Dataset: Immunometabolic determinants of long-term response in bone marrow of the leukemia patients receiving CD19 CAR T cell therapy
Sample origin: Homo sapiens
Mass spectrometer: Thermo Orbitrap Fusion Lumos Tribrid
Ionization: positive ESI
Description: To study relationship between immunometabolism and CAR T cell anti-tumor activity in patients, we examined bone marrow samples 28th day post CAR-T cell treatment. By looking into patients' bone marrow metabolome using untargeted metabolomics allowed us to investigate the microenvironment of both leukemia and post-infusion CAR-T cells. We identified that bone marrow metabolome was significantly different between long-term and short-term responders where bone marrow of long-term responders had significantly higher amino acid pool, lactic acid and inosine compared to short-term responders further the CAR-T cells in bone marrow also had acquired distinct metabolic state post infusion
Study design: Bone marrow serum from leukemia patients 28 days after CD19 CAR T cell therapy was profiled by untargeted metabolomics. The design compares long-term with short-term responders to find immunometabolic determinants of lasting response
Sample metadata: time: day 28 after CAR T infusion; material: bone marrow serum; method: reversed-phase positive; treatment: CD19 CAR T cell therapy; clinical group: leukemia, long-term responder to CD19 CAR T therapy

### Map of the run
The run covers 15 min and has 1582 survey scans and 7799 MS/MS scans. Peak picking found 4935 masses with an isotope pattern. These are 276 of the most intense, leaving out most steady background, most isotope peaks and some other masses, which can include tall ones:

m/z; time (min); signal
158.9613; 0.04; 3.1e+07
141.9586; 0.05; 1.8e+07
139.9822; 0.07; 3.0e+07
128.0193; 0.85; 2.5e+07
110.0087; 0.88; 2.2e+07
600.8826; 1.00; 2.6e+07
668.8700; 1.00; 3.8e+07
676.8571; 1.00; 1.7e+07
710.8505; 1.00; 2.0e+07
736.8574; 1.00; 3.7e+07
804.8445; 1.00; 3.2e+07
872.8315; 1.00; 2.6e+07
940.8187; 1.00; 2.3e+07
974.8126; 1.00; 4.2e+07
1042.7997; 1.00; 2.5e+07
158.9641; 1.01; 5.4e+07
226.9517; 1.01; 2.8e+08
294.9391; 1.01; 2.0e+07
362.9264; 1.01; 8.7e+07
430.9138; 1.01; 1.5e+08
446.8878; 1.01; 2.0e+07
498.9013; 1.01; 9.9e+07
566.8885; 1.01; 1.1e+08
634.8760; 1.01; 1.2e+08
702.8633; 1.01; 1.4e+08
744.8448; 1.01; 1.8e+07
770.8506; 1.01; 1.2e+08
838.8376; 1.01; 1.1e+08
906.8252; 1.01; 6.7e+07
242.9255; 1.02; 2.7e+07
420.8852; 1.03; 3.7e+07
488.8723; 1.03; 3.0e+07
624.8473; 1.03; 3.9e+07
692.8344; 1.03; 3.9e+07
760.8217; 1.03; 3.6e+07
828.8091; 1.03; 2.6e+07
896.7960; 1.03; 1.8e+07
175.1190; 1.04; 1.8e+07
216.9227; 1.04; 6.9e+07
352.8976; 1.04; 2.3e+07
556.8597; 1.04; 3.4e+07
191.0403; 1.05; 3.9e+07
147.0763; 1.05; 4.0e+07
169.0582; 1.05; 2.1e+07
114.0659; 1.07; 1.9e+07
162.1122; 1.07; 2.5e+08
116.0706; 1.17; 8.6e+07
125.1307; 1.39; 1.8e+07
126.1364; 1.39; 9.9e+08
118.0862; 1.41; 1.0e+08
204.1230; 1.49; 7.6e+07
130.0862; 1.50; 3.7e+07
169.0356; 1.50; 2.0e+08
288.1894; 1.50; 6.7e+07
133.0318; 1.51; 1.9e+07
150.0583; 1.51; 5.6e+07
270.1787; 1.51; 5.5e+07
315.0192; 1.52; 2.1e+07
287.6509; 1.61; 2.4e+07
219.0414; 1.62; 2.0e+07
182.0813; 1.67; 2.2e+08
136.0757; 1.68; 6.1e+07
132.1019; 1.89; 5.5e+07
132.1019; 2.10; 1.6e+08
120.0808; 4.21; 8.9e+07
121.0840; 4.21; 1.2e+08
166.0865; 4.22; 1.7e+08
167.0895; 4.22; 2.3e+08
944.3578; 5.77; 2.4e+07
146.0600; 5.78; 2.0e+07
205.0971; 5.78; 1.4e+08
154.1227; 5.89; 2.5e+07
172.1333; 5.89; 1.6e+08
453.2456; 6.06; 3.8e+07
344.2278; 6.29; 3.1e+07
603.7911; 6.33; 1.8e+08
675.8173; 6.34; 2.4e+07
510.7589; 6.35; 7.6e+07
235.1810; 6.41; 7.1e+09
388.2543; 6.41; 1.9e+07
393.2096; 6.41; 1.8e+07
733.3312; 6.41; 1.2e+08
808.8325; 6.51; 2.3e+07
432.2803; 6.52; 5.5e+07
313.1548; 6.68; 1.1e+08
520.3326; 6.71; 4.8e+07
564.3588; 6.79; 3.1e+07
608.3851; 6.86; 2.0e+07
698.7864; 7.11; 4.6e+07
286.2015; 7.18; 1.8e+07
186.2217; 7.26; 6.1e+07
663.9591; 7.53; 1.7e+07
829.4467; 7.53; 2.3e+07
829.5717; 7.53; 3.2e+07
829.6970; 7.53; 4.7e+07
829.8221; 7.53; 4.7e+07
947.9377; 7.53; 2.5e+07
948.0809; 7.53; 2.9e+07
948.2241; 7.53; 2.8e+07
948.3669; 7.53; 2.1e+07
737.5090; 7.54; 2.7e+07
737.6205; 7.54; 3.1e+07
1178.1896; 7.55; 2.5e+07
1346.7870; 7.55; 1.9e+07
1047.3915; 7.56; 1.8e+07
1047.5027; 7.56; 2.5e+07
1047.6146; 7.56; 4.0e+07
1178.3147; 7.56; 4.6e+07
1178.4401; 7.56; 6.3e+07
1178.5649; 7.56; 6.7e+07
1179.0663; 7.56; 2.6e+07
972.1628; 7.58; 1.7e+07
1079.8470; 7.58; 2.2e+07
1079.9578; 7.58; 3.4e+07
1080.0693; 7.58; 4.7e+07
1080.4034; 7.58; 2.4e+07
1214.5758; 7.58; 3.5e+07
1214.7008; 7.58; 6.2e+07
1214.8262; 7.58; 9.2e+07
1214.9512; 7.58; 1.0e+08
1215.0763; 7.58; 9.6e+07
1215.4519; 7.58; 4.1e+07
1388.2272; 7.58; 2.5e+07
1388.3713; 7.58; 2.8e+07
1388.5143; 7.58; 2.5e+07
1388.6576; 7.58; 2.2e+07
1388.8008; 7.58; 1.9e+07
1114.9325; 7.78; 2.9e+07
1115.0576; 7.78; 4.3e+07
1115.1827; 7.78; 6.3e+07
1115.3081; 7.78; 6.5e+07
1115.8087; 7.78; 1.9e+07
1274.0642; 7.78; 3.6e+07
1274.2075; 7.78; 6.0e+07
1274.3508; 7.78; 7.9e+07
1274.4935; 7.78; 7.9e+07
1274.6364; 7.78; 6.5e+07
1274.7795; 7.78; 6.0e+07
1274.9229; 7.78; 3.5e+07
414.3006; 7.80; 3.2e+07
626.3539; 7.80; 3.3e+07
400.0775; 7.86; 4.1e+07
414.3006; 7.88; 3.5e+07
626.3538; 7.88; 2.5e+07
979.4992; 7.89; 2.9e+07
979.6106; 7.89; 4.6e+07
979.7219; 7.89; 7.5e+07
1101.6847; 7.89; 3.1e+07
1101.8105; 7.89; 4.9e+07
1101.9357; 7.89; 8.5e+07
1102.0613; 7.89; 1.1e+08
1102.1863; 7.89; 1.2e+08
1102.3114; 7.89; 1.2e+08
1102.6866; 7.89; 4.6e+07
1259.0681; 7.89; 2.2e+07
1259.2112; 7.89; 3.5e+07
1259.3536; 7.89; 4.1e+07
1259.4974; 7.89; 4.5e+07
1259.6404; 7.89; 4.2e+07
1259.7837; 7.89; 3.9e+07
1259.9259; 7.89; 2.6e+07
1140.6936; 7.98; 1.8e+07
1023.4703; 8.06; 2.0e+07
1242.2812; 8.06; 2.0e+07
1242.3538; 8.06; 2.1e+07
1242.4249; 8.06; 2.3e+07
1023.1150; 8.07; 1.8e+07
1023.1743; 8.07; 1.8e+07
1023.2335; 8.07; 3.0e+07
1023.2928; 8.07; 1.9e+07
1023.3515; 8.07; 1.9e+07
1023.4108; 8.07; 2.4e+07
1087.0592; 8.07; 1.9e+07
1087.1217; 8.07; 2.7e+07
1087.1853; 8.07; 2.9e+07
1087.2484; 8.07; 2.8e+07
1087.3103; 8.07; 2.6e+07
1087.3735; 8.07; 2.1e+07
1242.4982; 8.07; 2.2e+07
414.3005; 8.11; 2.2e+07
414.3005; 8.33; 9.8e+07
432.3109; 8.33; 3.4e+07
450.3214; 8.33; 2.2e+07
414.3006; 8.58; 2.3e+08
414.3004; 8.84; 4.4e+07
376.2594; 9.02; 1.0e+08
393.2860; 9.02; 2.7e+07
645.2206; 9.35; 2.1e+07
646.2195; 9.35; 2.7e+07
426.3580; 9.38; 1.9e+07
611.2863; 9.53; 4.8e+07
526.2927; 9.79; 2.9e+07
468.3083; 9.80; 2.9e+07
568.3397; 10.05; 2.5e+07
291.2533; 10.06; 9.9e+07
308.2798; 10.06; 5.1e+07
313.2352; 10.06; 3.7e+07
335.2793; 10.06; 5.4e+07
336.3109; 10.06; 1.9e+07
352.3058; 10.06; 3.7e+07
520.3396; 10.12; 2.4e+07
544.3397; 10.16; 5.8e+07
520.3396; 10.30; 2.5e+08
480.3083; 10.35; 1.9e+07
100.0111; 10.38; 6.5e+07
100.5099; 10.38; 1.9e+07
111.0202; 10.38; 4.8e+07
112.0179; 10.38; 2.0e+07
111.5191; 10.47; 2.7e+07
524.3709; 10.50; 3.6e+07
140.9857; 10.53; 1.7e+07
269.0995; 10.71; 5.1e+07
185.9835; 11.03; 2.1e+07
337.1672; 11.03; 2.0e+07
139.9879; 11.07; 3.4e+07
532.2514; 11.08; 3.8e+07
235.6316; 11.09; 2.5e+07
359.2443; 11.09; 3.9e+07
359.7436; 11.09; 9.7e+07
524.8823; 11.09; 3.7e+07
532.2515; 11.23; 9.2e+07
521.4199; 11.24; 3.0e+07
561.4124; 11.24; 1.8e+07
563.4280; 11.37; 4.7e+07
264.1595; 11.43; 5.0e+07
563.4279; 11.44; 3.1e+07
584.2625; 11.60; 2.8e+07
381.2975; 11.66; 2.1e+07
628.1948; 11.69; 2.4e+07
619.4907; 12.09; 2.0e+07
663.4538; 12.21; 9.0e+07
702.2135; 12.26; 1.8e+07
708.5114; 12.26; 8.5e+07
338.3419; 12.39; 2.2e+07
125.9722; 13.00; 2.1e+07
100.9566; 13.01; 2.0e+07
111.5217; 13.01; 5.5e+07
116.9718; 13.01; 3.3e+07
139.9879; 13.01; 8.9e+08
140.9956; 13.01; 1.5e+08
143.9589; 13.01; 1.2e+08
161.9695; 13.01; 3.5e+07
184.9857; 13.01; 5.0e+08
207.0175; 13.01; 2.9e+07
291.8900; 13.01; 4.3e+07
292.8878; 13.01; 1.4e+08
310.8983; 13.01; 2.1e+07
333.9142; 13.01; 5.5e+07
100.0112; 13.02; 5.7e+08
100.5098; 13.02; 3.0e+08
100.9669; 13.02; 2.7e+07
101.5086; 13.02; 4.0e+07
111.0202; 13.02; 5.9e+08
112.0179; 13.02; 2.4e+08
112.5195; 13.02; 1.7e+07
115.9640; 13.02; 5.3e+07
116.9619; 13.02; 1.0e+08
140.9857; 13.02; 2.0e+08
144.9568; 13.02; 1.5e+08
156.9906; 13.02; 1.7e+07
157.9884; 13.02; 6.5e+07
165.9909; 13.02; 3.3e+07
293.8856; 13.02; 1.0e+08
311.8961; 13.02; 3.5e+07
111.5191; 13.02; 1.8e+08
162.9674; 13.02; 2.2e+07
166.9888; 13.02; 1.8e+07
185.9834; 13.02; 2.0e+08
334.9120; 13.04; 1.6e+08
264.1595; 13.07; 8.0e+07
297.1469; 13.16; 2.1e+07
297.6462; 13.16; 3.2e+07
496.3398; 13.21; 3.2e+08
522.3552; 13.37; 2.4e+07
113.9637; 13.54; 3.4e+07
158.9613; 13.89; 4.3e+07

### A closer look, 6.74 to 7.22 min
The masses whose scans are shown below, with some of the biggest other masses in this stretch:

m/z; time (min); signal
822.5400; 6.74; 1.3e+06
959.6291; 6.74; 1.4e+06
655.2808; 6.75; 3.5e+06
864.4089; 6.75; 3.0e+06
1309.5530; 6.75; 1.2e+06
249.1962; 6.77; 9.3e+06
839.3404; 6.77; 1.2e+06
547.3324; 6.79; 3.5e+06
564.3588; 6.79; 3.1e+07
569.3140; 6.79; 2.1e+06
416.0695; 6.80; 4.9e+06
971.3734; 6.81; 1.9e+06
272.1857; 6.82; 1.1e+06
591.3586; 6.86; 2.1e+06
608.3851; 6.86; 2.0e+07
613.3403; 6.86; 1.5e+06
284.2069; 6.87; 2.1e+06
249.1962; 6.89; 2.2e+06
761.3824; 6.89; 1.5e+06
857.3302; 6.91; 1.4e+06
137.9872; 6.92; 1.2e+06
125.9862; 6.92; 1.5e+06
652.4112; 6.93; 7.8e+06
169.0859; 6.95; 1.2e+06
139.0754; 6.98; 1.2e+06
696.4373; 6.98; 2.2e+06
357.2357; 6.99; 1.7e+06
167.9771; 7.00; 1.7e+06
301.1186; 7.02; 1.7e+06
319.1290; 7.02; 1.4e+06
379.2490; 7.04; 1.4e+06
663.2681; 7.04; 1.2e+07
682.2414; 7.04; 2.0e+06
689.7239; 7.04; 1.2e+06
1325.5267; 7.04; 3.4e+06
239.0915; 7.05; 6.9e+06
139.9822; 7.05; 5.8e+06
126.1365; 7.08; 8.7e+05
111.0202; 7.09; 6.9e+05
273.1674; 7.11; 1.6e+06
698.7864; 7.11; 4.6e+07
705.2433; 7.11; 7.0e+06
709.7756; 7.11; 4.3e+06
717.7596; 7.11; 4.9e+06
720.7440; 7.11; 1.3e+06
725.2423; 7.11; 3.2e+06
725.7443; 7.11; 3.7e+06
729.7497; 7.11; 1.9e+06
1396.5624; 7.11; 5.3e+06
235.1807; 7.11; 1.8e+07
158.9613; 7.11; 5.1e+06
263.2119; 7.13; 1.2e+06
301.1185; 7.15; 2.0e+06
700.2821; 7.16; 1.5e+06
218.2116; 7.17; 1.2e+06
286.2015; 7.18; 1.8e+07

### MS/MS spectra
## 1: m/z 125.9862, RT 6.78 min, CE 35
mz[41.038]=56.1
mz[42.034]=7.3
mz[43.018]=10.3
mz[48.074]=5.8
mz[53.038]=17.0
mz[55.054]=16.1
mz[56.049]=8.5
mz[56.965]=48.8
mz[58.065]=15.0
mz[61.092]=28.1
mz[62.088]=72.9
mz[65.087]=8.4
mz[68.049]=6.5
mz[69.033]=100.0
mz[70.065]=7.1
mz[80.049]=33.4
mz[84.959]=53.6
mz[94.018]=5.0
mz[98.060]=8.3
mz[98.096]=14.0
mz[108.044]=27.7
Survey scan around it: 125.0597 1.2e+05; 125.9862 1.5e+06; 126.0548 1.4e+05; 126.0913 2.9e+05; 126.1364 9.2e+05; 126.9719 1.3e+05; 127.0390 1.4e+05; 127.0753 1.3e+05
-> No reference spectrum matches. No formula scored well. The spectrum may be mixed.

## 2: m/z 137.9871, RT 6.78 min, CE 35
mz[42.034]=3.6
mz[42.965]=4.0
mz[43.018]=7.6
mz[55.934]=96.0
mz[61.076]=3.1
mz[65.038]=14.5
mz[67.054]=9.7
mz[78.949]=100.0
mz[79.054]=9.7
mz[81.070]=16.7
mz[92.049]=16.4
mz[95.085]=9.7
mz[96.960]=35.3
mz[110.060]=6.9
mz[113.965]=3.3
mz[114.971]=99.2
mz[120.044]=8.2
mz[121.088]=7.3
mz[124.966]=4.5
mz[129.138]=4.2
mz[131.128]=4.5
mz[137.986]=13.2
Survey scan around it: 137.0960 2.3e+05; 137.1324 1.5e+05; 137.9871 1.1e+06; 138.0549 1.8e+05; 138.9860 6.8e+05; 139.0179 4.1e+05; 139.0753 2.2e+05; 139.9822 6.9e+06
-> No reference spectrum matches. No formula scored well. Fragments with one fitting formula: 43.018 C2H3O+.

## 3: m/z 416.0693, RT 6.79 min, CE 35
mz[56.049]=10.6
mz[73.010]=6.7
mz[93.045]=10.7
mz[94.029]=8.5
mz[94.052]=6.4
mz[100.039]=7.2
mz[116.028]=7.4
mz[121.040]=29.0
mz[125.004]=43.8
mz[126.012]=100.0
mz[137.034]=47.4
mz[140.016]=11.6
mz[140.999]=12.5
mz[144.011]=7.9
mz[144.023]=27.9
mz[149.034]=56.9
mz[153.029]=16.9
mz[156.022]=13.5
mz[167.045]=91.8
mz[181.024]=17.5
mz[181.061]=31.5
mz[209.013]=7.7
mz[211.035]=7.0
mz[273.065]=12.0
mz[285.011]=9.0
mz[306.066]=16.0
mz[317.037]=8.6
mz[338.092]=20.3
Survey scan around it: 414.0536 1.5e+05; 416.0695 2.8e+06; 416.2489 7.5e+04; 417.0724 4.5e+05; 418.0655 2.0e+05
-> C14H18N5O6S2+; most likely C14H17N5O6S2 as [M+H]+. No structure assigned. Estimated probability 0.98.
Annotated peaks:
56.049 C3H6N+
73.010 C3H5S+
93.045 C5H5N2+
94.029 C5H4NO+
100.039 C4H6NO2+
116.028 C3H6N3S+
121.040 C6H5N2O+
125.004 C4H3N3S+•
126.012 C4H4N3S+
137.034 C6H5N2O2+
140.016 C6H6NOS+
144.011 C5H6NO2S+
144.023 C4H6N3OS+
149.034 C7H5N2O2+
153.029 C6H5N2O3+
156.022 C5H6N3OS+
167.045 C7H7N2O3+
181.024 C7H5N2O4+
181.061 C8H9N2O3+
209.013 C7H5N4O2S+
273.065 C9H13N4O4S+ (loss of C5H5NO2S)
Ranked candidates for C14H17N5O6S2 [M+H]+:
CON=C(C(=O)NC(C(=O)OC)C1NC(C(=O)O)=CCS1)c1csc(N)n1 (12%)
CON=C(C(=O)NC(C(=O)O)C1NC(C(=O)O)=C(C)CS1)c1csc(=N)[nH]1 (in silico) (3%)
something else (85%)

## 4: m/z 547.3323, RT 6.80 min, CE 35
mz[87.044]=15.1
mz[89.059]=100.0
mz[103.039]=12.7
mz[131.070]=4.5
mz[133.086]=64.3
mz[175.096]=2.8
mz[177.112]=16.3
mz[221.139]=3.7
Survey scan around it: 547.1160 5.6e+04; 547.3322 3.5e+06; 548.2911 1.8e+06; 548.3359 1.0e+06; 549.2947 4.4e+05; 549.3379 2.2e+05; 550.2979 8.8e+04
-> Likely dodecaethylene glycol, OCCOCCOCCOCCOCCOCCOCCOCCOCCOCCOCCOCCO (C24H50O13, [M+H]+). Estimated probability 0.83. Class: Organooxygen compounds.
Annotated peaks:
87.044 C4H7O2+
89.059 C4H9O2+
103.039 C4H7O3+
131.070 C6H11O3+
133.086 C6H13O3+
177.112 C8H17O4+
Ranked candidates for C24H50O13 [M+H]+:
dodecaethylene glycol, OCCOCCOCCOCCOCCOCCOCCOCCOCCOCCOCCOCCO (83%)
something else (17%)

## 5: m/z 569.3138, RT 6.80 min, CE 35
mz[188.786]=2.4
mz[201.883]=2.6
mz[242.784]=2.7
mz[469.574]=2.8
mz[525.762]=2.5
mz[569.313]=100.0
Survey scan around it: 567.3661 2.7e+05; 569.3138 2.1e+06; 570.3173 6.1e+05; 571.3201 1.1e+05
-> Appears at about the same time as scan 4, and together they fit one molecule, C24H50O13, as [M+H]+ there and [M+Na]+ here. So this ion is probably C24H50NaO13+.

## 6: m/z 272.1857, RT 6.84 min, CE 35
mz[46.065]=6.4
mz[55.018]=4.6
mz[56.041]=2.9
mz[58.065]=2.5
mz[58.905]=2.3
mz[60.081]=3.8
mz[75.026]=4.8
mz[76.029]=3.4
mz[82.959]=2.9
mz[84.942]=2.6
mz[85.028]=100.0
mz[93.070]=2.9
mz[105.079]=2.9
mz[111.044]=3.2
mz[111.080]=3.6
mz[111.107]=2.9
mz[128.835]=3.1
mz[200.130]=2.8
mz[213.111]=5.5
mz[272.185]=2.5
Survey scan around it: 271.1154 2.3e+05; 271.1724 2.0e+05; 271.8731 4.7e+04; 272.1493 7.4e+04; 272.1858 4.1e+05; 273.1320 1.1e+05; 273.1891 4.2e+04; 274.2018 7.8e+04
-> Fragments are those of a acylcarnitine. Mass fits CAR 7:1, C14H25NO4, as [M+H]+.
Annotated peaks:
46.065 C2H8N+
55.018 C3H3O+
85.028 C4H5O2+ (loss of C10H21NO2)
213.111 C11H17O4+ (loss of C3H9N)
272.185 C14H26NO4+ precursor

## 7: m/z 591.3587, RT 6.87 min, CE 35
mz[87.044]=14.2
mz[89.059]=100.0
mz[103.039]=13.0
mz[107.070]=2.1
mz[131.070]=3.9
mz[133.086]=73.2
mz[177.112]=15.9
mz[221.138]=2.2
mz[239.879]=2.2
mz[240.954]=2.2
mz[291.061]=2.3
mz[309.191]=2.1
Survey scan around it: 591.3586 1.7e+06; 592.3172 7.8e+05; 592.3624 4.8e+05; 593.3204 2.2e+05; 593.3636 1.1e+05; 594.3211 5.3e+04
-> Level 3: C26H54O14 | [M+H]+ | HO-PEG13-OH or isomer | OCCOCCOCCOCCOCCOCCOCCOCCOCCOCCOCCOCCOCCO.
Annotated peaks:
87.044 C4H7O2+
89.059 C4H9O2+
131.070 C6H11O3+
133.086 C6H13O3+
177.112 C8H17O4+
221.138 C10H21O5+

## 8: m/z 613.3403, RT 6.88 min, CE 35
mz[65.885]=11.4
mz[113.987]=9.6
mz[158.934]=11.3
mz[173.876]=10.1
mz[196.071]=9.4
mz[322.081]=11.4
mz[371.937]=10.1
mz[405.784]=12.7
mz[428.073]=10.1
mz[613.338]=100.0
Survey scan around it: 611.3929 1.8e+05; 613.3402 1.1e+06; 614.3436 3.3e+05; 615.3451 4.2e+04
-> Comes out with scan 7, and the two masses fit one molecule, C26H54O14, as [M+H]+ there and [M+Na]+ here. So this ion is probably C26H54NaO14+.

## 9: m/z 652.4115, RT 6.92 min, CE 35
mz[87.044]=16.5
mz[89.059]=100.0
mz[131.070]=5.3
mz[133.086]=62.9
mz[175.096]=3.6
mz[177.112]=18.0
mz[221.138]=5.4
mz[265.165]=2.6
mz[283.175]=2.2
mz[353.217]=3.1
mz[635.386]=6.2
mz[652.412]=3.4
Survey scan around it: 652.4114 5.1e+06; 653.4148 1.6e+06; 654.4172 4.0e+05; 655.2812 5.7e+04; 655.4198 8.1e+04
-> C28H58O15, [M+NH4]+: HO-PEG14-OH or an isomer (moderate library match). OCCOCCOCCOCCOCCOCCOCCOCCOCCOCCOCCOCCOCCOCCO.
Annotated peaks:
87.044 C4H7O2+
89.059 C4H9O2+
131.070 C6H11O3+
133.086 C6H13O3+
175.096 C8H15O4+
177.112 C8H17O4+
221.138 C10H21O5+
652.412 C28H62NO15+ precursor

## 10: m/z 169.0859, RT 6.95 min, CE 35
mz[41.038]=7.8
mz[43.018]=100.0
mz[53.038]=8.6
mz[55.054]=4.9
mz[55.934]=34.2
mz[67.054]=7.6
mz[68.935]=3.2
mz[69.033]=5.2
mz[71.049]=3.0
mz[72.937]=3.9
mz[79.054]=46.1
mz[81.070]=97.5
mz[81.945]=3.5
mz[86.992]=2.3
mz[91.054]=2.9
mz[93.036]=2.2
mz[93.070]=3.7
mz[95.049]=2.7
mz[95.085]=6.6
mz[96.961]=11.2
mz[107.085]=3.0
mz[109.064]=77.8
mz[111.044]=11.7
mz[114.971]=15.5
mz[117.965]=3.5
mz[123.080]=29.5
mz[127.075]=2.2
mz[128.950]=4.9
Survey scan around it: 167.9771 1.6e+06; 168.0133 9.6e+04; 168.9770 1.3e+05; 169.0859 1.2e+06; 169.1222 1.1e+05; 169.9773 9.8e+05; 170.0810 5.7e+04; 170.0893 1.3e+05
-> Ion formula C9H13O3+; adduct and structure open. Estimated probability 0.98.
Annotated peaks:
41.038 C3H5+ (loss of C6H8O3)
43.018 C2H3O+ (loss of C7H10O2)
53.038 C4H5+ (loss of C5H8O3)
55.054 C4H7+ (loss of C5H6O3)
67.054 C5H7+ (loss of C4H6O3)
69.033 C4H5O+ (loss of C5H8O2)
79.054 C6H7+ (loss of C3H6O3)
81.070 C6H9+ (loss of C3H4O3)
95.085 C7H11+ (loss of C2H2O3)
109.064 C7H9O+ (loss of C2H4O2)
111.044 C6H7O2+ (loss of C3H6O)
123.080 C8H11O+ (loss of CH2O2)
Ranked candidates for C9H12O3 [M+H]+:
3-methyl-2-(3-oxobutyl)-2H-furan-5-one, CC(=O)CCC1OC(=O)C=C1C (18%)
CC(=O)CCC1=C(C)COC1=O (in silico) (6%)
3,5-dimethyl-5-(2-oxopropyl)furan-2-one, CC(=O)CC1(C)C=C(C)C(=O)O1 (5%)
something else (71%)

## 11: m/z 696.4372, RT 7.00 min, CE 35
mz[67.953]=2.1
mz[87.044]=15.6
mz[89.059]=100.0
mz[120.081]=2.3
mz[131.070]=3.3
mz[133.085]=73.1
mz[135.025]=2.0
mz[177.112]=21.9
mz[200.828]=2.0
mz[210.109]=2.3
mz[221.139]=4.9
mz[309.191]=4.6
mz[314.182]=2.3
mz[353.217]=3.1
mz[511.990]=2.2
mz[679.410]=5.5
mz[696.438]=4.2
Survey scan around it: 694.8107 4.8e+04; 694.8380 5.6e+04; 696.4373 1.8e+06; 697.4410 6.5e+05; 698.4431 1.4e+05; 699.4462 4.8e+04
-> Likely HO-PEG15-OH, OCCOCCOCCOCCOCCOCCOCCOCCOCCOCCOCCOCCOCCOCCOCCO (C30H62O16, [M+NH4]+). Estimated probability 0.88. Class: Organooxygen compounds.
Annotated peaks:
87.044 C4H7O2+
89.059 C4H9O2+
133.085 C6H13O3+
177.112 C8H17O4+
221.139 C10H21O5+
679.410 C30H63O16+ (loss of NH3)
696.438 C30H66NO16+ precursor
Ranked candidates for C30H62O16 [M+NH4]+:
HO-PEG15-OH, OCCOCCOCCOCCOCCOCCOCCOCCOCCOCCOCCOCCOCCOCCOCCO (88%)
something else (12%)

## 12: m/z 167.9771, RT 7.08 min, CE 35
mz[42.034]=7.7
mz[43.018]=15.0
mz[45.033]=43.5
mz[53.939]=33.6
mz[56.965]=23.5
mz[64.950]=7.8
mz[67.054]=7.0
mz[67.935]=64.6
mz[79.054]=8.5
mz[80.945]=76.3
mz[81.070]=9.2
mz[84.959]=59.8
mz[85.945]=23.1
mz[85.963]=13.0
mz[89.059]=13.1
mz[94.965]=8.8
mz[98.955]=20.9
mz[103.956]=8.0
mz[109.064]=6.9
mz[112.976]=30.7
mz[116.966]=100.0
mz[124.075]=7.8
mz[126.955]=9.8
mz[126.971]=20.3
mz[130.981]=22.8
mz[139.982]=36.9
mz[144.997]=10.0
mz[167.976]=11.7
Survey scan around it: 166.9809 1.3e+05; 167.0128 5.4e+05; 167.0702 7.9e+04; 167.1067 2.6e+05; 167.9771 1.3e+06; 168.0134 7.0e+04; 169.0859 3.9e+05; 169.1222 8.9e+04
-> Reads as inorganic or metal-containing ion. Estimated probability 0.80.

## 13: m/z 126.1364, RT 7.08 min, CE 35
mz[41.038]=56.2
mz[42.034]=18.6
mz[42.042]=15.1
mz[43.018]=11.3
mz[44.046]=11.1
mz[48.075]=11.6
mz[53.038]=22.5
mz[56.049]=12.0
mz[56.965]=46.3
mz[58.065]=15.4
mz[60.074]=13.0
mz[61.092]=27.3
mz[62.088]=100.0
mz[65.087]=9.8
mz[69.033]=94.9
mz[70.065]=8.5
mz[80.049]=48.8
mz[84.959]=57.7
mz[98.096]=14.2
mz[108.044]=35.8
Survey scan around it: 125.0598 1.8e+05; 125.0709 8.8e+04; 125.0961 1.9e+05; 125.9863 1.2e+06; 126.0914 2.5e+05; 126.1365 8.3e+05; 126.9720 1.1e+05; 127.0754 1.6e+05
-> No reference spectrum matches. No formula scored well. The spectrum may be mixed.

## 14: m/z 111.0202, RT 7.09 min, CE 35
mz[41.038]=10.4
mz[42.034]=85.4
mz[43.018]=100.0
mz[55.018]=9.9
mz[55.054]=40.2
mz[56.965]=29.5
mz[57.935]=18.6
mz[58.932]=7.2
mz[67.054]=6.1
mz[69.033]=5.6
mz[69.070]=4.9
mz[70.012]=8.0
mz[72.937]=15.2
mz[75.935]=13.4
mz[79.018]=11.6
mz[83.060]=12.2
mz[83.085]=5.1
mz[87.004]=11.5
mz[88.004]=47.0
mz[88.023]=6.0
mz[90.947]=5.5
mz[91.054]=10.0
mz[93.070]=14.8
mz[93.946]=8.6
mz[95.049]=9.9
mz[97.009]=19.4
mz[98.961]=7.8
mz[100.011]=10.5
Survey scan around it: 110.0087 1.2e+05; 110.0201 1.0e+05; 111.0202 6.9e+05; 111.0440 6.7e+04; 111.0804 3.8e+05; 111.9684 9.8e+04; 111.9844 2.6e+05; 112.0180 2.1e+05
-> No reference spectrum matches. No formula scored well. Fragments with one fitting formula: 55.018 C3H3O+, 43.018 C2H3O+. The spectrum may be mixed.

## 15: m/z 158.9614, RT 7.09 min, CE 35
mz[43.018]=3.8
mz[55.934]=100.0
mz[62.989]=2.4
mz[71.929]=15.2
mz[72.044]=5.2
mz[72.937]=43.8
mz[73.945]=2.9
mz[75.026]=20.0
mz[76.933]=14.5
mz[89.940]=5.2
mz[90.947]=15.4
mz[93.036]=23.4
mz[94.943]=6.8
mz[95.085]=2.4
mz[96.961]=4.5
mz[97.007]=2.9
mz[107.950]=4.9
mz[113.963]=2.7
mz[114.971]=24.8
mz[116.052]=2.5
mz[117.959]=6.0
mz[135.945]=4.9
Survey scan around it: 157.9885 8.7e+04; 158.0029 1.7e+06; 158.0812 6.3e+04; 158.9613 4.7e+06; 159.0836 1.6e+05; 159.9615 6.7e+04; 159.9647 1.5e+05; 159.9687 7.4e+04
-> Reads as salt cluster ion. Estimated probability 0.80.

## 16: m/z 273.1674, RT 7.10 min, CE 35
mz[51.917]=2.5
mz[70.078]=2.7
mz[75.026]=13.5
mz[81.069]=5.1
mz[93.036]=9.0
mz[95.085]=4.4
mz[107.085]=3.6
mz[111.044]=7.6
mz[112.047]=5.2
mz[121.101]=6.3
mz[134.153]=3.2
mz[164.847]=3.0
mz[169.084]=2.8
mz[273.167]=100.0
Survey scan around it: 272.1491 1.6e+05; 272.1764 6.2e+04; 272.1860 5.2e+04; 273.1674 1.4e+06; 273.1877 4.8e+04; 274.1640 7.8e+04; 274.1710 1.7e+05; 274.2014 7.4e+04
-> Ion formula C12H26NaO5+; adduct and structure open. Another ion of the same compound would help confirm this.

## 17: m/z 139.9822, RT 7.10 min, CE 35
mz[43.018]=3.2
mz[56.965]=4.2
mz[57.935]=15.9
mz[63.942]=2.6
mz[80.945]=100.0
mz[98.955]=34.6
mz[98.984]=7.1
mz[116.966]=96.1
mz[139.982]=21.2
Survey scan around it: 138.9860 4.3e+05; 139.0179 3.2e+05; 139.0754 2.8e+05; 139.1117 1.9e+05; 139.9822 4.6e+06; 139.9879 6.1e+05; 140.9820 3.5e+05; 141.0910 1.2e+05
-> Reads as inorganic or metal-containing ion. Estimated probability 0.80.

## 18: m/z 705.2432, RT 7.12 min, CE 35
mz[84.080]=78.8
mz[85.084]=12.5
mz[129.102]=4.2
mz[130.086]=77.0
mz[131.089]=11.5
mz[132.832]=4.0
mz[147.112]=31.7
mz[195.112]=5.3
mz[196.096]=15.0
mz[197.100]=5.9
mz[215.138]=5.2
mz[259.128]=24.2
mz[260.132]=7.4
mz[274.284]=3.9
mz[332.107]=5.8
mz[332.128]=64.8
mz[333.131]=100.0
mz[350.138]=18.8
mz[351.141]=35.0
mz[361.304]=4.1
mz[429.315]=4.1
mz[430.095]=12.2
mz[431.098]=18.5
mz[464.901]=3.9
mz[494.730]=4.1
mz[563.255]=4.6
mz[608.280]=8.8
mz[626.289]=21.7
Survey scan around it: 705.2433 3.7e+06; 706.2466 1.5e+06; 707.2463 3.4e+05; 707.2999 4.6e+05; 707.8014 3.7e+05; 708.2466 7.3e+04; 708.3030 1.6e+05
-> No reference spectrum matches. No formula scored well. Fragments with one fitting formula: 147.112 C6H15N2O2+, 130.086 C6H12NO2+, 84.080 C5H10N+. Often a marker: 84.080 (lysine or pipecolate immonium); isomers are possible.

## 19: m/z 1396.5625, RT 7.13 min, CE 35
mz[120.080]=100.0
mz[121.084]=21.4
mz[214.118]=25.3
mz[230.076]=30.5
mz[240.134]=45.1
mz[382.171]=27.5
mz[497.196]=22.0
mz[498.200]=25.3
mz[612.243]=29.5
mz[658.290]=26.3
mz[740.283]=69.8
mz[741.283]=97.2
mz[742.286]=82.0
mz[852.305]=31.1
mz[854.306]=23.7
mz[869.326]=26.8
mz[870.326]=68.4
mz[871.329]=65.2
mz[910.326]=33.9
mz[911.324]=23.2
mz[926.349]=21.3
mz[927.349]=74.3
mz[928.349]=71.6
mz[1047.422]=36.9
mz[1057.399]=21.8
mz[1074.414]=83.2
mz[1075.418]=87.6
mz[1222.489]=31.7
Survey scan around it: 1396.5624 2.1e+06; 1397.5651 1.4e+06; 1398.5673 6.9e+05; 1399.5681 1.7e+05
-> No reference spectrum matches. No formula scored well. Fragments with one fitting formula: 120.080 C8H10N+. Often a marker: 120.080 (phenylalanine immonium); isomers are possible.

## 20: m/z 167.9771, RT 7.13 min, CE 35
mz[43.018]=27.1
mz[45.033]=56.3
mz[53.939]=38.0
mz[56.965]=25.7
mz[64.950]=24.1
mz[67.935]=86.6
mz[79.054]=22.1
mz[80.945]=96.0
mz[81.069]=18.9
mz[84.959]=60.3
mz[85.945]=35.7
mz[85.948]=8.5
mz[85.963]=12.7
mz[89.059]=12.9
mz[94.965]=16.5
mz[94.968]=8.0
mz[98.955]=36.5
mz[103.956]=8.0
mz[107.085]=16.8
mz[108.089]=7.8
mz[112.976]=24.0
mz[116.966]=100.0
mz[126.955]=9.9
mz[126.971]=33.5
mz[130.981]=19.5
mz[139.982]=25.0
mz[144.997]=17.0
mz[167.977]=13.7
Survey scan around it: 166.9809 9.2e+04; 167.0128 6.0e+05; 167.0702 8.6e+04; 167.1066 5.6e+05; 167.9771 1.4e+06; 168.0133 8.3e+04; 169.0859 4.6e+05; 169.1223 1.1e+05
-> Reads as inorganic or metal-containing ion. Estimated probability 0.80.

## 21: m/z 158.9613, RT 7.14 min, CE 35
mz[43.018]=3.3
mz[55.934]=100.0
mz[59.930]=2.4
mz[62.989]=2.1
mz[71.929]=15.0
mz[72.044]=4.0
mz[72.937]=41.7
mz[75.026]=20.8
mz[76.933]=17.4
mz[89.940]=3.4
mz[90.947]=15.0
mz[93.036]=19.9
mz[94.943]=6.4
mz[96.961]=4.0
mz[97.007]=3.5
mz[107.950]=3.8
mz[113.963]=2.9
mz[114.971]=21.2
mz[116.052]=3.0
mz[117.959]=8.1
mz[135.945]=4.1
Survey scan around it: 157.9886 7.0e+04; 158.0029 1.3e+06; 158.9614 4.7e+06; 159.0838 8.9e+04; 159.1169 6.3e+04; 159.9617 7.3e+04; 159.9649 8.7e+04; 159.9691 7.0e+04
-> Reads as salt cluster ion. Estimated probability 0.80.

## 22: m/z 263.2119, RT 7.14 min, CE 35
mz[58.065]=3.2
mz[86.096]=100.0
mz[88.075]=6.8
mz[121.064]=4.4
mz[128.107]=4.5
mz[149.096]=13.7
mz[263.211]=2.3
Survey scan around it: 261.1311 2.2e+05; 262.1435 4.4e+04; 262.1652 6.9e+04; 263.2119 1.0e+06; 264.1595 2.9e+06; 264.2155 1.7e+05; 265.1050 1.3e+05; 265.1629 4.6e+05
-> Ion formula C16H27N2O+; adduct and structure open. Estimated probability 1.00. Class: Carboxylic acids and derivatives.
Annotated peaks:
86.096 C5H12N+ (loss of C11H15NO)
88.075 C4H10NO+ (loss of C12H17N)
121.064 C8H9O+ (loss of C8H18N2)
128.107 C7H14NO+ (loss of C9H13N)
149.096 C10H13O+ (loss of C6H14N2)
263.211 C16H27N2O+ precursor

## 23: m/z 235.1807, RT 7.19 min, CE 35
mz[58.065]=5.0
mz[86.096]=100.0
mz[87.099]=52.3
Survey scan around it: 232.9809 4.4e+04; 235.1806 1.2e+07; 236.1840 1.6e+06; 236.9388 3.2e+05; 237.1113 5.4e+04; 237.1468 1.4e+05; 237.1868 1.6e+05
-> C14H23N2O+; most likely C14H22N2O as [M+H]+. No structure assigned. Estimated probability 0.99. Class: Benzene and substituted derivatives.
Annotated peaks:
58.065 C3H8N+ (loss of C11H15NO)
86.096 C5H12N+ (loss of C9H11NO)

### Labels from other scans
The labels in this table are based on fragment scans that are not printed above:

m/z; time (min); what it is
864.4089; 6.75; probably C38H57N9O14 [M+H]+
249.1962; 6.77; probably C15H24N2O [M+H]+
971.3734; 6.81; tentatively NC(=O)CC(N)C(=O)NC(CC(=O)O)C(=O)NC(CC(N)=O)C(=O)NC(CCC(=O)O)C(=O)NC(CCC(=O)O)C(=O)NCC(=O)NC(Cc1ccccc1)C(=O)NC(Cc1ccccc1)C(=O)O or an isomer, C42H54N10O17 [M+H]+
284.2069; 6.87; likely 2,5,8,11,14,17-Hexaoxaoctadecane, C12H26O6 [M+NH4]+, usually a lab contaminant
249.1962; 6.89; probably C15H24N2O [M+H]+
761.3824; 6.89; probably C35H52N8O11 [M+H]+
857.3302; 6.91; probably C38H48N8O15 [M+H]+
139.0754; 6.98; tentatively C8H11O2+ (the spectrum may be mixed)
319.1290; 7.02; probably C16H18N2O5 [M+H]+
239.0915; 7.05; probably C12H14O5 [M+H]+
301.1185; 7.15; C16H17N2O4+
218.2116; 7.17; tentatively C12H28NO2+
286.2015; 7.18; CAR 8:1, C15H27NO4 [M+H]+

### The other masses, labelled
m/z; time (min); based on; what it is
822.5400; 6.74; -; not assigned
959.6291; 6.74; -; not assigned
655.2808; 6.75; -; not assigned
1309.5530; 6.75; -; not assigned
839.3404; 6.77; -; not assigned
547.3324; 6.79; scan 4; likely dodecaethylene glycol, C24H50O13 [M+H]+, usually a lab contaminant
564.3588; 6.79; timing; probably [M+NH4]+ of the molecule that gives 547.3324 (likely dodecaethylene glycol), usually a lab contaminant
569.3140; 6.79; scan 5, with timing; probably [M+Na]+ of the molecule that gives 547.3324 (likely dodecaethylene glycol), usually a lab contaminant
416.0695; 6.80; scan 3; probably C14H17N5O6S2 [M+H]+
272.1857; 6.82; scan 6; CAR 7:1, C14H25NO4 [M+H]+
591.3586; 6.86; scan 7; tentatively HO-PEG13-OH or an isomer, C26H54O14 [M+H]+, usually a lab contaminant
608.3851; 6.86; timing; probably [M+NH4]+ of the molecule that gives 591.3586 (tentatively HO-PEG13-OH or an isomer), usually a lab contaminant
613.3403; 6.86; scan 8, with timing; probably [M+Na]+ of the molecule that gives 591.3586 (tentatively HO-PEG13-OH or an isomer), usually a lab contaminant
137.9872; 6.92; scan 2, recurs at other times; not assigned (perhaps background, or a peak's tail)
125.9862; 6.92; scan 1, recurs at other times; not assigned (perhaps background, or a peak's tail)
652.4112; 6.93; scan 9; tentatively HO-PEG14-OH or an isomer, C28H58O15 [M+NH4]+, usually a lab contaminant
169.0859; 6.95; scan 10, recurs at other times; C9H13O3+ (perhaps background, or a peak's tail)
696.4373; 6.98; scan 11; likely HO-PEG15-OH, C30H62O16 [M+NH4]+, usually a lab contaminant
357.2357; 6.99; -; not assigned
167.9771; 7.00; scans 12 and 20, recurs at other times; probably an inorganic or metal-containing ion (perhaps background, or a peak's tail)
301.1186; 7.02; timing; probably [M+H-H2O]+ of the molecule that gives 319.1290 (C16H18N2O5)
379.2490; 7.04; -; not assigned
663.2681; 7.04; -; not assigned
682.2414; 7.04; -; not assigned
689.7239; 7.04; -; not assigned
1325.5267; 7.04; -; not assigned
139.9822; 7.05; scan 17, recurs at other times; probably an inorganic or metal-containing ion (perhaps background, or a peak's tail)
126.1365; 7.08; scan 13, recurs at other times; not assigned (perhaps background, or a peak's tail)
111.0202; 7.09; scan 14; not assigned
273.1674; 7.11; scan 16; probably C12H26NaO5+
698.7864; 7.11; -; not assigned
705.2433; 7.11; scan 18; not assigned
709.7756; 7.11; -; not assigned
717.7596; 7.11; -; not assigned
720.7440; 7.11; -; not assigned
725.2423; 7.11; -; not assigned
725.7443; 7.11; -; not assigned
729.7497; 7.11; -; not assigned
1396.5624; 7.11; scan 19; not assigned
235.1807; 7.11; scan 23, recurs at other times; probably C14H22N2O [M+H]+ (perhaps background, or a peak's tail)
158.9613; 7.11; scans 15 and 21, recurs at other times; probably a salt cluster ion (perhaps background, or a peak's tail)
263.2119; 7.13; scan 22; C16H27N2O+
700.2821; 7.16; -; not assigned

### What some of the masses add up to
- At 6.79 min, 3 masses probably come from one molecule, likely dodecaethylene glycol (C24H50O13), usually a lab contaminant: 547.3324 [M+H]+, 569.3140 [M+Na]+ and 564.3588 [M+NH4]+.
- At 6.86 min, 3 masses probably come from one molecule, tentatively HO-PEG13-OH or an isomer (C26H54O14), usually a lab contaminant: 591.3586 [M+H]+, 613.3403 [M+Na]+ and 608.3851 [M+NH4]+.
- At 7.02 min, 2 masses probably come from one molecule, C16H18N2O5: 319.1290 [M+H]+ and 301.1186 [M+H-H2O]+.